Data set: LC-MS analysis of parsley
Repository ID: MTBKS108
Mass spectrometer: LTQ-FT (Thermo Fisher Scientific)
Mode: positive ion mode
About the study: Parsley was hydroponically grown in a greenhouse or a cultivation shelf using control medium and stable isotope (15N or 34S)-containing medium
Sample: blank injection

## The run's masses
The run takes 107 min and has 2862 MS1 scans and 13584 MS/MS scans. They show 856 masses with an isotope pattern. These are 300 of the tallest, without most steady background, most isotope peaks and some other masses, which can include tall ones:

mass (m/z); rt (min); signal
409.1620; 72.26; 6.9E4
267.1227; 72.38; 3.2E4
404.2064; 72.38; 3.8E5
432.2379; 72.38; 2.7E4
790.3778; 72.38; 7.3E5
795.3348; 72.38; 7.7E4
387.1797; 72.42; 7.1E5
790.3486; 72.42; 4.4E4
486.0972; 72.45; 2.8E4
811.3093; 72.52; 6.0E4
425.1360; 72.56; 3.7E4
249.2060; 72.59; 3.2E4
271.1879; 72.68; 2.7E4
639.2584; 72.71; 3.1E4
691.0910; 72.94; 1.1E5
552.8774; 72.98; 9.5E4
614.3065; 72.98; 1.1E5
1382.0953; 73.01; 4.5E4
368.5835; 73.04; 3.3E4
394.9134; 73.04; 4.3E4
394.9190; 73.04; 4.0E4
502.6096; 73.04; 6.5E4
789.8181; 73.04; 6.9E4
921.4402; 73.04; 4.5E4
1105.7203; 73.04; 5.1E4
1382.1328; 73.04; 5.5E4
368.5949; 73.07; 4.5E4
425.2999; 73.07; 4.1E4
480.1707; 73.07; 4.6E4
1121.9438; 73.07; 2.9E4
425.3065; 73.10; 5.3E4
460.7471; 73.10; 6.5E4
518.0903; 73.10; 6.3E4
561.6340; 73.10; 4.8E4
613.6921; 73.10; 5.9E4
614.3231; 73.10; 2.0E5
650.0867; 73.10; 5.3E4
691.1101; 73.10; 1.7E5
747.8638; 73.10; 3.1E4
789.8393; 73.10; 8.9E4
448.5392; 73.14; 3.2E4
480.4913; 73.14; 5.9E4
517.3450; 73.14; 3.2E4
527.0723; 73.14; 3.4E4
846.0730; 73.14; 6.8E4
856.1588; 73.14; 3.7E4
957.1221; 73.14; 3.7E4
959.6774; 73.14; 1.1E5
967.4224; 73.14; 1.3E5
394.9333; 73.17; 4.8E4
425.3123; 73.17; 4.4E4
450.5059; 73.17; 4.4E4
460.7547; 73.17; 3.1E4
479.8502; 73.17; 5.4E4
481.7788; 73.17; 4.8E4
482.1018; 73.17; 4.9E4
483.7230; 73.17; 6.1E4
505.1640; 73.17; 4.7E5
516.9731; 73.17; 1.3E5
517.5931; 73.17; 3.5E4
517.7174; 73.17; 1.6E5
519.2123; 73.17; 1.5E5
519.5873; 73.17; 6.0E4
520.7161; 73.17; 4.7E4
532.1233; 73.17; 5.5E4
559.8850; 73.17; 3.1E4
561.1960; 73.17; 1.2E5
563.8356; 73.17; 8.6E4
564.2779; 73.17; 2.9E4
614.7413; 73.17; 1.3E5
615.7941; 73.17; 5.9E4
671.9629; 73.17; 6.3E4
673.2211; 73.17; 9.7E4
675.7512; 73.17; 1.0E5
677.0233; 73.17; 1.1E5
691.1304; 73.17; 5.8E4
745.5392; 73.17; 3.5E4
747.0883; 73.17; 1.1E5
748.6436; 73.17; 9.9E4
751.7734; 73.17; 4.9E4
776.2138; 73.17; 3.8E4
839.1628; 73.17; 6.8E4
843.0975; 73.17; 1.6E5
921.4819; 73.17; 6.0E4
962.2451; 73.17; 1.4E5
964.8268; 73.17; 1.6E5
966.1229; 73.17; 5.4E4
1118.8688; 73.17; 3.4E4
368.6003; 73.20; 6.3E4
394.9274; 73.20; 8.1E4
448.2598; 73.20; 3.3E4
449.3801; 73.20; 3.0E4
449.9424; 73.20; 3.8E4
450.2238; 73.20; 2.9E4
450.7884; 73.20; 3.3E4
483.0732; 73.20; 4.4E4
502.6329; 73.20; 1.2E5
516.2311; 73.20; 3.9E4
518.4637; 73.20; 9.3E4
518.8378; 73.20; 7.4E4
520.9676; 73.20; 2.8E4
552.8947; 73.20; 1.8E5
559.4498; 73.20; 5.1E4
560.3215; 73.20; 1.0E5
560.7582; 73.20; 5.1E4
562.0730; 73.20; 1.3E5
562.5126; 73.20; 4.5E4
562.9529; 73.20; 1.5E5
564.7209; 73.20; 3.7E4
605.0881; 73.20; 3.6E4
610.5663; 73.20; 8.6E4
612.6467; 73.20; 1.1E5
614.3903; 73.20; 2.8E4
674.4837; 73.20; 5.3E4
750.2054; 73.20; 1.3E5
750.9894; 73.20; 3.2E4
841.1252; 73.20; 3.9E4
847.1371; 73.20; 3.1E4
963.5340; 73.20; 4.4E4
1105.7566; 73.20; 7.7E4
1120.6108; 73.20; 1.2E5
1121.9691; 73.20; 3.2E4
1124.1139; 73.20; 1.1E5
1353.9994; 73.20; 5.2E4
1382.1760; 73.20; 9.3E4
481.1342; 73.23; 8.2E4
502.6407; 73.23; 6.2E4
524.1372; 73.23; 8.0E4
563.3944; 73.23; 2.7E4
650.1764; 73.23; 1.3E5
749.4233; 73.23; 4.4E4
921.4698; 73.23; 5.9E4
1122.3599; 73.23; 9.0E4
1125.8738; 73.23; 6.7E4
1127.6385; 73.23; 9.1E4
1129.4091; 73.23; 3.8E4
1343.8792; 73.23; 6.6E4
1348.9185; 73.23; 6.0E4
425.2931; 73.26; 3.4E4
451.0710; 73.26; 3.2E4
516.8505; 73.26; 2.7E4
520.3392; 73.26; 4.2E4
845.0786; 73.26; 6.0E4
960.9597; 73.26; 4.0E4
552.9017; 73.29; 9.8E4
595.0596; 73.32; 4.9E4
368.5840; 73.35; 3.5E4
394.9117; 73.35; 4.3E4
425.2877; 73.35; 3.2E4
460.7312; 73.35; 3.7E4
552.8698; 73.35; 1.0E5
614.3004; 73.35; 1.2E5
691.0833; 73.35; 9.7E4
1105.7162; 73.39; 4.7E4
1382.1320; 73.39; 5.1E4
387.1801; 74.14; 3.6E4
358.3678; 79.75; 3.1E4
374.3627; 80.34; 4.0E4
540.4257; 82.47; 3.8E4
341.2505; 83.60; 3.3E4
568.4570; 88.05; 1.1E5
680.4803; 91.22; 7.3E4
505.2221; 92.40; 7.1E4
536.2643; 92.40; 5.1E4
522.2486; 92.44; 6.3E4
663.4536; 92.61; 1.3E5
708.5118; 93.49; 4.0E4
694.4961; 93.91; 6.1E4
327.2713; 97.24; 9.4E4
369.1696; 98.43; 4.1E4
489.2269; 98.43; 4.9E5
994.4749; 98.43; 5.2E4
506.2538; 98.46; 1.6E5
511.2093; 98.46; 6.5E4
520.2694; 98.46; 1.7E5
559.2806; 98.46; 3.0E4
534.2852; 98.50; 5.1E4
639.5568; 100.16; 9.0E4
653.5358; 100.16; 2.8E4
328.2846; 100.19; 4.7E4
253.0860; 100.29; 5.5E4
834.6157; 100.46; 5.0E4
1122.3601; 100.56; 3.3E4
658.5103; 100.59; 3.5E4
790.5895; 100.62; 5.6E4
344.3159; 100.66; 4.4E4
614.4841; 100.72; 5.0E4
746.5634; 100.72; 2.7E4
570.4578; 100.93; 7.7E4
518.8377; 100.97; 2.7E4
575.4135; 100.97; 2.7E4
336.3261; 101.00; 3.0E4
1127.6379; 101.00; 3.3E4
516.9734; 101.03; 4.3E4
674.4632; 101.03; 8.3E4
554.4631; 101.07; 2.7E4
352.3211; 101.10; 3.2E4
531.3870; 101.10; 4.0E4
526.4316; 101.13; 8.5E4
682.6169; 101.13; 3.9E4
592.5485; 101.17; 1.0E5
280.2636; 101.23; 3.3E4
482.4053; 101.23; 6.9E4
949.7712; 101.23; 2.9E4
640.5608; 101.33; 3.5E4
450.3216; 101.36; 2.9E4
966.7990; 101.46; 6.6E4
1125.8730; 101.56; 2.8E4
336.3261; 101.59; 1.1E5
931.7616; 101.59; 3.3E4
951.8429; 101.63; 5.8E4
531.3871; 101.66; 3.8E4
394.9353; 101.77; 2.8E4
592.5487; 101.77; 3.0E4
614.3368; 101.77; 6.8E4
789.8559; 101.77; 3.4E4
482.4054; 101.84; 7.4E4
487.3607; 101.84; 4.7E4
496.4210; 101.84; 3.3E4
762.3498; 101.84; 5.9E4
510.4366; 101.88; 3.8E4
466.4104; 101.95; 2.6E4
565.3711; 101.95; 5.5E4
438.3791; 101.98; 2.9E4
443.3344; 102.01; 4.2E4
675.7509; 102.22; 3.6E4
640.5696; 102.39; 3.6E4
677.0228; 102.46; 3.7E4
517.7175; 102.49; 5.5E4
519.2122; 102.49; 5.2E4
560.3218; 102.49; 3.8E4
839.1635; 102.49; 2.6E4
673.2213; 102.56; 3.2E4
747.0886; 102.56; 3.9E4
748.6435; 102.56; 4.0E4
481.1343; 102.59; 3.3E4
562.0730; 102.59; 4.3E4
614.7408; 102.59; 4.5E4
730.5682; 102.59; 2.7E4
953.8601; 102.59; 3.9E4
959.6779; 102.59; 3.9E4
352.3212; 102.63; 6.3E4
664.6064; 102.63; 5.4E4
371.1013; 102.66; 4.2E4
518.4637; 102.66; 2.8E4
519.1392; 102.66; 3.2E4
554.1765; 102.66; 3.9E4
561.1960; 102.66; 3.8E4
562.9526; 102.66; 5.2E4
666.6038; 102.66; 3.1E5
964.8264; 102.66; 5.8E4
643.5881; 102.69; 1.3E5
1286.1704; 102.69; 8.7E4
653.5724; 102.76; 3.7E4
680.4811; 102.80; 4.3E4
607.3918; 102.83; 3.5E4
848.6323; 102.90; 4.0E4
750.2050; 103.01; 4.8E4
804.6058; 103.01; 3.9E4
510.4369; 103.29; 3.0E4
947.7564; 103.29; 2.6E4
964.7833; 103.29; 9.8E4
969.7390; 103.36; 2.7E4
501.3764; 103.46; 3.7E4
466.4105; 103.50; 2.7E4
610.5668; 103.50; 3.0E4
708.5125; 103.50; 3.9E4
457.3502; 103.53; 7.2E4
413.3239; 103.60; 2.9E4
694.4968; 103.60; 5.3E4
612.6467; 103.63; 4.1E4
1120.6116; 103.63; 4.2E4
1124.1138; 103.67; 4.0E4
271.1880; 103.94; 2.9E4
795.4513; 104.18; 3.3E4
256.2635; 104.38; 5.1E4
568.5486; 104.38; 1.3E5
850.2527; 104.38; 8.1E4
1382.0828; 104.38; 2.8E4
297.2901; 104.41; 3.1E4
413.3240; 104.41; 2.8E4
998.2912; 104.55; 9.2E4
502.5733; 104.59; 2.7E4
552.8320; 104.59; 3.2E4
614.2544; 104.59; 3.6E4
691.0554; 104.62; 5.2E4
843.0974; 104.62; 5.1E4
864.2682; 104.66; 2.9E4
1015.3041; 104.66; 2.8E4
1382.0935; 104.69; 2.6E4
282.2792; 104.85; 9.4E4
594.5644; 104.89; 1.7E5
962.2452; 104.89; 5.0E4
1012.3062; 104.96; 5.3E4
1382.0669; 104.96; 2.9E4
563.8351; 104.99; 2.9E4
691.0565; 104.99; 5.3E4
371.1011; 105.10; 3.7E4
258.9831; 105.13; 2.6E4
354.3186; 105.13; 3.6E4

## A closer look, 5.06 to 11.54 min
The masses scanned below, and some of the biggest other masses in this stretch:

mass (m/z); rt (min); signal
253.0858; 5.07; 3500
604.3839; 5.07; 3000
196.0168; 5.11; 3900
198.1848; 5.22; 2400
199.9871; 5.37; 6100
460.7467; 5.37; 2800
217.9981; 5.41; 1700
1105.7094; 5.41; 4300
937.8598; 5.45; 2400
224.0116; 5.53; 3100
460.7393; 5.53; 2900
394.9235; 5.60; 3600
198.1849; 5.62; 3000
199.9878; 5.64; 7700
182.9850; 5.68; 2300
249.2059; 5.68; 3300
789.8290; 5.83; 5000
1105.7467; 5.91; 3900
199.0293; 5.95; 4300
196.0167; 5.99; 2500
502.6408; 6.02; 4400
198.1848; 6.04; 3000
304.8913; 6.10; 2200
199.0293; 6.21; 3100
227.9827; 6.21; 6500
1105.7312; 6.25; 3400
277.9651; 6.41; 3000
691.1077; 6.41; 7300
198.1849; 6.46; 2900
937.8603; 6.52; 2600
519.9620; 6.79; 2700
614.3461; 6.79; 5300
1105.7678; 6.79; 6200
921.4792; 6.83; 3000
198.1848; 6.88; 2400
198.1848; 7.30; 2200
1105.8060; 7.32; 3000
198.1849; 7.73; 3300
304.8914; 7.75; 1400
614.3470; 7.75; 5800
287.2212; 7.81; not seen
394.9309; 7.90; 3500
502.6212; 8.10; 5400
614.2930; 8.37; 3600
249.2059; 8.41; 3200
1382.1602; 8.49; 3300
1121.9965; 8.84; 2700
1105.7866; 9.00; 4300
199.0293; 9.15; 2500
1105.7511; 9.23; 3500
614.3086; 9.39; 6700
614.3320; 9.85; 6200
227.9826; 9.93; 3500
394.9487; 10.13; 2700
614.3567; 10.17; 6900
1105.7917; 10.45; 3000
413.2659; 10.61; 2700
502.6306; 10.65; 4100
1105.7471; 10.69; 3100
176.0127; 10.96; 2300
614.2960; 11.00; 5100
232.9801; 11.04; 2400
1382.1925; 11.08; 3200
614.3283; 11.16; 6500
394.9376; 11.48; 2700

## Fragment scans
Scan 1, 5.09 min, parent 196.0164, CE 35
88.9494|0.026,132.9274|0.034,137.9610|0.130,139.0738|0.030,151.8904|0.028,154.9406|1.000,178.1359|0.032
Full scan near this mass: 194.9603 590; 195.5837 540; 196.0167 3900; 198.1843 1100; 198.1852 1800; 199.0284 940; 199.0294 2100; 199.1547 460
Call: Reads as inorganic or metal-containing ion.

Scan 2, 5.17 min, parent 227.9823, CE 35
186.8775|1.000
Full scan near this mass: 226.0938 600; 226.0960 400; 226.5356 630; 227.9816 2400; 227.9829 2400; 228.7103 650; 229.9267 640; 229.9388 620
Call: Reads as inorganic or metal-containing ion. The spectrum may be mixed.

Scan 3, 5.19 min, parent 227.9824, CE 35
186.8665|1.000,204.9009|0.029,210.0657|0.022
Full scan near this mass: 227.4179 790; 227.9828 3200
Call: Reads as inorganic or metal-containing ion.

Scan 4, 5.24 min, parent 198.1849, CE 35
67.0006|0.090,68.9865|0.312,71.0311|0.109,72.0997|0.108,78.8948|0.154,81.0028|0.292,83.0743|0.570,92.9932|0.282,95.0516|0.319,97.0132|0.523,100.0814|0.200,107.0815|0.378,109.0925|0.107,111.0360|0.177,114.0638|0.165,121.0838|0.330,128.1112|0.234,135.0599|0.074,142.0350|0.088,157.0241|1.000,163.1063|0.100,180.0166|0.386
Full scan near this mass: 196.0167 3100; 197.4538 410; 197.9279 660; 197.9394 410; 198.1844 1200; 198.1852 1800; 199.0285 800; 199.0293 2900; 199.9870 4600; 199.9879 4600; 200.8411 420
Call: Best ion formula, uncertain: C12H24NO+. Much of the strong signal is not assigned to this ion. The spectrum may be mixed.

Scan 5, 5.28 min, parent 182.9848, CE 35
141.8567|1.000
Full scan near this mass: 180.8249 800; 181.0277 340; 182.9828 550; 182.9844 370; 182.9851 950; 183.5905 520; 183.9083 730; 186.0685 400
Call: Reads as inorganic or metal-containing ion. The spectrum may be mixed.

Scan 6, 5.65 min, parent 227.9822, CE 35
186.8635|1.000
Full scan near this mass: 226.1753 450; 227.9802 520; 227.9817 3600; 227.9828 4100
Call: Reads as inorganic or metal-containing ion. The spectrum may be mixed.

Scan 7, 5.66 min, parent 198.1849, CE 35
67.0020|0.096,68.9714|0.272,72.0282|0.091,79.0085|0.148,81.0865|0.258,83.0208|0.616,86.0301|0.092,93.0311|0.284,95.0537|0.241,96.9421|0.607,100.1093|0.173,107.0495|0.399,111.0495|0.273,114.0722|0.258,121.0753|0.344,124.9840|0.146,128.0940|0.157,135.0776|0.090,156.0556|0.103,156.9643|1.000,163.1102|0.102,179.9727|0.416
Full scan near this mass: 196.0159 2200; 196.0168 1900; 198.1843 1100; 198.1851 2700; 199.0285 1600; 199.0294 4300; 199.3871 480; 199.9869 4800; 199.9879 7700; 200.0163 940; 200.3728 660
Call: No confident formula. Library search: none.

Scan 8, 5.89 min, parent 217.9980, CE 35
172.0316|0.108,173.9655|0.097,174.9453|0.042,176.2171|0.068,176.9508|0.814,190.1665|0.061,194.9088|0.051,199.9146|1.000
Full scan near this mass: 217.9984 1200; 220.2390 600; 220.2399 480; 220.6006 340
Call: Reads as inorganic or metal-containing ion.

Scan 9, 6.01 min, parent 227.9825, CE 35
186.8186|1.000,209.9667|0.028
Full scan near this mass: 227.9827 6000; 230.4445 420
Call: Reads as inorganic or metal-containing ion.

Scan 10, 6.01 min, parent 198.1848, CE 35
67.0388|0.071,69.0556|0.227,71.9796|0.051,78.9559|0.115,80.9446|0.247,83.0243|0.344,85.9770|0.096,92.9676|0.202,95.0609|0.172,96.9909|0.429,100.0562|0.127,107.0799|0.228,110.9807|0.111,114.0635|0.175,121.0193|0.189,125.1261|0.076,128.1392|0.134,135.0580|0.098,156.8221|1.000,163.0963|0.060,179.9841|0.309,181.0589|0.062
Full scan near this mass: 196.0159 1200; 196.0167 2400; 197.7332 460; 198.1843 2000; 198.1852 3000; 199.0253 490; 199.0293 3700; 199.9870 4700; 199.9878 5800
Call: Best ion formula, uncertain: C12H24NO+. Much of the strong signal is not assigned to this ion.

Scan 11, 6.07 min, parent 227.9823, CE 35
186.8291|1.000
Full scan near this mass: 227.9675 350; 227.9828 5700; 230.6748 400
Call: Reads as inorganic or metal-containing ion. A better scan would help confirm this.

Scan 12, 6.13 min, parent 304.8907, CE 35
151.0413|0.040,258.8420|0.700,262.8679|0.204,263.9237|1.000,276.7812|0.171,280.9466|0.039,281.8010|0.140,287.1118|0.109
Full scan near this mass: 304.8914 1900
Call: Reads as inorganic or metal-containing ion.

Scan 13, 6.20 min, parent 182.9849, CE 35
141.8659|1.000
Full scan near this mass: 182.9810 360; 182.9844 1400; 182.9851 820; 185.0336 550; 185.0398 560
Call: Reads as inorganic or metal-containing ion. A better scan would help confirm this.

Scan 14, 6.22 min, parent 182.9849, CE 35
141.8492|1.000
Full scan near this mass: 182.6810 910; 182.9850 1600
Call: Reads as inorganic or metal-containing ion. A better scan would help confirm this.

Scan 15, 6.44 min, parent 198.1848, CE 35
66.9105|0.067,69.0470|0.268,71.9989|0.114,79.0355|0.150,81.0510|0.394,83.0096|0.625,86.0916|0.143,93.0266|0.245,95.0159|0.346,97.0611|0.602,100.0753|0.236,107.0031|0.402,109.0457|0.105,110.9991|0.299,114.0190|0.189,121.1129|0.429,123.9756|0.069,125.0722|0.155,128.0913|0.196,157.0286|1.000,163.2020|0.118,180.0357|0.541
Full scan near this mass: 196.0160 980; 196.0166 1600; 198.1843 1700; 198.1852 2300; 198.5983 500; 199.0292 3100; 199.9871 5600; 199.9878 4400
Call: Best ion formula, uncertain: C12H24NO+. Much of the strong signal is not assigned to this ion.

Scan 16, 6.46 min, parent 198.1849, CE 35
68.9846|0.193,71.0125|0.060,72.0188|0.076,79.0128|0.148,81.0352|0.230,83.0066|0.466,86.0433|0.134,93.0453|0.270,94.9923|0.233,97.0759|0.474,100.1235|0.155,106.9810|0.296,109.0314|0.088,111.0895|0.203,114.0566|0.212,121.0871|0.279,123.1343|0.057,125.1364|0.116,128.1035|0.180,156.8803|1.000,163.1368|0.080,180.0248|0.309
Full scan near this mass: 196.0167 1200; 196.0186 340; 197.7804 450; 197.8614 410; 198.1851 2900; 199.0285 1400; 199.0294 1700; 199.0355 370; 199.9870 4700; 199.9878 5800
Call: No confident formula. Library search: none.

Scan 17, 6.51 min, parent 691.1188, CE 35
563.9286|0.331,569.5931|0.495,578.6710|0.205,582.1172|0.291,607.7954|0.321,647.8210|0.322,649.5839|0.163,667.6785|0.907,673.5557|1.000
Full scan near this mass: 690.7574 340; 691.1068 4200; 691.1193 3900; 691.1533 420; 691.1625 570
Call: Reads as inorganic or metal-containing ion. The spectrum may be mixed.

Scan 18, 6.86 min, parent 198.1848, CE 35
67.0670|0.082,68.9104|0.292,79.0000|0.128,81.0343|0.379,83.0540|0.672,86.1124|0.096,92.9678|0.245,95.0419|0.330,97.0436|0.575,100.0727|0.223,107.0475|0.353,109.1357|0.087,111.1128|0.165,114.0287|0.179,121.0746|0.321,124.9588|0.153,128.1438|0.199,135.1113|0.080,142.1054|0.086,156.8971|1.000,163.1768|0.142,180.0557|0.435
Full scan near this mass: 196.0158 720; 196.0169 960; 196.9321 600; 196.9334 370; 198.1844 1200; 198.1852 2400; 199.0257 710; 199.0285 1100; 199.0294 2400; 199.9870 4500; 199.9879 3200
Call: Low-mass fragments fit 128.1438 C8H18N+. No confident formula. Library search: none.

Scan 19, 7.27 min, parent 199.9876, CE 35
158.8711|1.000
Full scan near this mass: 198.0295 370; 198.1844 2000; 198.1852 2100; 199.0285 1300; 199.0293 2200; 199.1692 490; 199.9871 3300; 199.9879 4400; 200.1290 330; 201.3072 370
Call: Reads as inorganic or metal-containing ion.

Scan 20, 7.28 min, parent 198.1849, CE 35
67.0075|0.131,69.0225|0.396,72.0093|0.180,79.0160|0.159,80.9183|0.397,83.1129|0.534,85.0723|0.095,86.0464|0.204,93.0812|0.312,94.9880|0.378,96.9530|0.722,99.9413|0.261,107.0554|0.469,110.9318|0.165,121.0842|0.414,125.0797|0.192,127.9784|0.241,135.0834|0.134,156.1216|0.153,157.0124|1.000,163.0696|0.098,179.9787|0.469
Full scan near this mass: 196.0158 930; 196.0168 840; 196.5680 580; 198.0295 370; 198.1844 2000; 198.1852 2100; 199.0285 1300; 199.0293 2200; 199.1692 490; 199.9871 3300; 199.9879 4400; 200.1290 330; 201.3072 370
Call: Best ion formula, uncertain: C12H24NO+. Much of the strong signal is not assigned to this ion. The spectrum may be mixed.

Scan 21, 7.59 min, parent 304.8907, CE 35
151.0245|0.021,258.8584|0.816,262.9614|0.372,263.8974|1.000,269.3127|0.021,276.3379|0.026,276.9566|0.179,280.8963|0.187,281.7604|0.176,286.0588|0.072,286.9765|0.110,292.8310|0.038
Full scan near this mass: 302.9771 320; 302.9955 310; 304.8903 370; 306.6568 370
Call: Reads as inorganic or metal-containing ion.

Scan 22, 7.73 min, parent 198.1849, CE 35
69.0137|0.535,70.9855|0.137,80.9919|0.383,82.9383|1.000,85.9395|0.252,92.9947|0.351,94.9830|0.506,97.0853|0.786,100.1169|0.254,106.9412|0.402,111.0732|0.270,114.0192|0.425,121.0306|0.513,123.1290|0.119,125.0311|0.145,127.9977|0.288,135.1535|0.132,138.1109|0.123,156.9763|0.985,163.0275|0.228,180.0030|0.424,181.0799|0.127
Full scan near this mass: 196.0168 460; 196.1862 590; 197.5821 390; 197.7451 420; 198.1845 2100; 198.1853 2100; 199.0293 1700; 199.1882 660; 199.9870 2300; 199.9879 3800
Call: No confident formula. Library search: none. The spectrum may be mixed.

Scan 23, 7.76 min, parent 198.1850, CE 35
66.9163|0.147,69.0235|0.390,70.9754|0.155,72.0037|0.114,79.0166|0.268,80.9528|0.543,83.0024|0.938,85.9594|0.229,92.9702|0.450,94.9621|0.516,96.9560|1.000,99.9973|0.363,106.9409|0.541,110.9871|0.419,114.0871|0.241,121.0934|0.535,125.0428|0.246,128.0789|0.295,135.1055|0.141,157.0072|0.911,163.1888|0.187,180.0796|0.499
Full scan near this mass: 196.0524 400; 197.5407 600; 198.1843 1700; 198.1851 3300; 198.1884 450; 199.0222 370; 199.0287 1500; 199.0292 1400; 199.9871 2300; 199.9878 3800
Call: Best ion formula, uncertain: C12H24NO+. Much of the strong signal is not assigned to this ion.

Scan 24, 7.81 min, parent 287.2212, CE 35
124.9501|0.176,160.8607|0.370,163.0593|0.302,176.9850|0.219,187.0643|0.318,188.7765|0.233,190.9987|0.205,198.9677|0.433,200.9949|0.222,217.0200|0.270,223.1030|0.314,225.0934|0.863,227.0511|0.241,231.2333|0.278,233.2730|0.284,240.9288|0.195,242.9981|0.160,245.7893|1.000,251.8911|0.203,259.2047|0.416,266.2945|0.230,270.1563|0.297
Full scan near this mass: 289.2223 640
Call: Best ion formula, uncertain: C16H31O4+. A better scan would help confirm this. Much of the strong signal is not assigned to this ion.

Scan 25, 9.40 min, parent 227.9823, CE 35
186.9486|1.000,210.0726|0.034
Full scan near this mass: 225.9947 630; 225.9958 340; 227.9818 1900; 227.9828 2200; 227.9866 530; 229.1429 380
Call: Reads as inorganic or metal-containing ion. A better scan would help confirm this. The spectrum may be mixed.

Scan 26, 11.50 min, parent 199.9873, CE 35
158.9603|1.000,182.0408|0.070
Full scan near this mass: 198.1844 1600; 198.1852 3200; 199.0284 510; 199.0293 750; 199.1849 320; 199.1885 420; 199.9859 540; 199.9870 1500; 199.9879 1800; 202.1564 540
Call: Reads as inorganic or metal-containing ion. The spectrum may be mixed.

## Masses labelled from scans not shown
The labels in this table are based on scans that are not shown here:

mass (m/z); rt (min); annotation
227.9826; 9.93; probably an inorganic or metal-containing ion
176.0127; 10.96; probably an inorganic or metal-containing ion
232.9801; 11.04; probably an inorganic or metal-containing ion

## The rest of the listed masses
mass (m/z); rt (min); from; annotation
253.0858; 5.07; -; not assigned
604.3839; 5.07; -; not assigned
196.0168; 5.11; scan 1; probably an inorganic or metal-containing ion
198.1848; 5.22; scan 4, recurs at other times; tentatively C12H24NO+ (the spectrum may be mixed) (perhaps background, or a peak's tail)
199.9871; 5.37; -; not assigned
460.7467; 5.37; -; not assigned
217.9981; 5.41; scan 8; probably an inorganic or metal-containing ion
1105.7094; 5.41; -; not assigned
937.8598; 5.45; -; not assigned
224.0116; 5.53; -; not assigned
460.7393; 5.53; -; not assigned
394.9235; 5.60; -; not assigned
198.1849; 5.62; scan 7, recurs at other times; not assigned (perhaps background, or a peak's tail)
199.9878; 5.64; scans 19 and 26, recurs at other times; probably an inorganic or metal-containing ion (perhaps background, or a peak's tail)
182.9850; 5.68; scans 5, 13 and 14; probably an inorganic or metal-containing ion
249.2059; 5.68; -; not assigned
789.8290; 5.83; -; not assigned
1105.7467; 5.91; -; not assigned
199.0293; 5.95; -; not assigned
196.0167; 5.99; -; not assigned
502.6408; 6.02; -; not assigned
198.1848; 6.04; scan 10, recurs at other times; tentatively C12H24NO+ (the spectrum may be mixed) (perhaps background, or a peak's tail)
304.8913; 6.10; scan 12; probably an inorganic or metal-containing ion
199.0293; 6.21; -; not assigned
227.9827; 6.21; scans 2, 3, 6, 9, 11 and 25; probably an inorganic or metal-containing ion
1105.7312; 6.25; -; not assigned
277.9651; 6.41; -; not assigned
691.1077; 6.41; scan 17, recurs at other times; probably an inorganic or metal-containing ion (perhaps background, or a peak's tail)
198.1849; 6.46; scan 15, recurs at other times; tentatively C12H24NO+ (the spectrum may be mixed) (perhaps background, or a peak's tail)
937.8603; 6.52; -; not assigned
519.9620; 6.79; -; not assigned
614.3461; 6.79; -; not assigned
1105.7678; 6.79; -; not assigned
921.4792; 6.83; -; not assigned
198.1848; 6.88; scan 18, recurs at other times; not assigned (perhaps background, or a peak's tail)
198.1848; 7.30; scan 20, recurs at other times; tentatively C12H24NO+ (the spectrum may be mixed) (perhaps background, or a peak's tail)
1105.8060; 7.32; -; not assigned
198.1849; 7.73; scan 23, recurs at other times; tentatively C12H24NO+ (the spectrum may be mixed) (perhaps background, or a peak's tail)
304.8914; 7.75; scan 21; probably an inorganic or metal-containing ion
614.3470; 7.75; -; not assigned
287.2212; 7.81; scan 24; tentatively C16H31O4+ (the spectrum may be mixed) (not in the survey scan, so doubtful)
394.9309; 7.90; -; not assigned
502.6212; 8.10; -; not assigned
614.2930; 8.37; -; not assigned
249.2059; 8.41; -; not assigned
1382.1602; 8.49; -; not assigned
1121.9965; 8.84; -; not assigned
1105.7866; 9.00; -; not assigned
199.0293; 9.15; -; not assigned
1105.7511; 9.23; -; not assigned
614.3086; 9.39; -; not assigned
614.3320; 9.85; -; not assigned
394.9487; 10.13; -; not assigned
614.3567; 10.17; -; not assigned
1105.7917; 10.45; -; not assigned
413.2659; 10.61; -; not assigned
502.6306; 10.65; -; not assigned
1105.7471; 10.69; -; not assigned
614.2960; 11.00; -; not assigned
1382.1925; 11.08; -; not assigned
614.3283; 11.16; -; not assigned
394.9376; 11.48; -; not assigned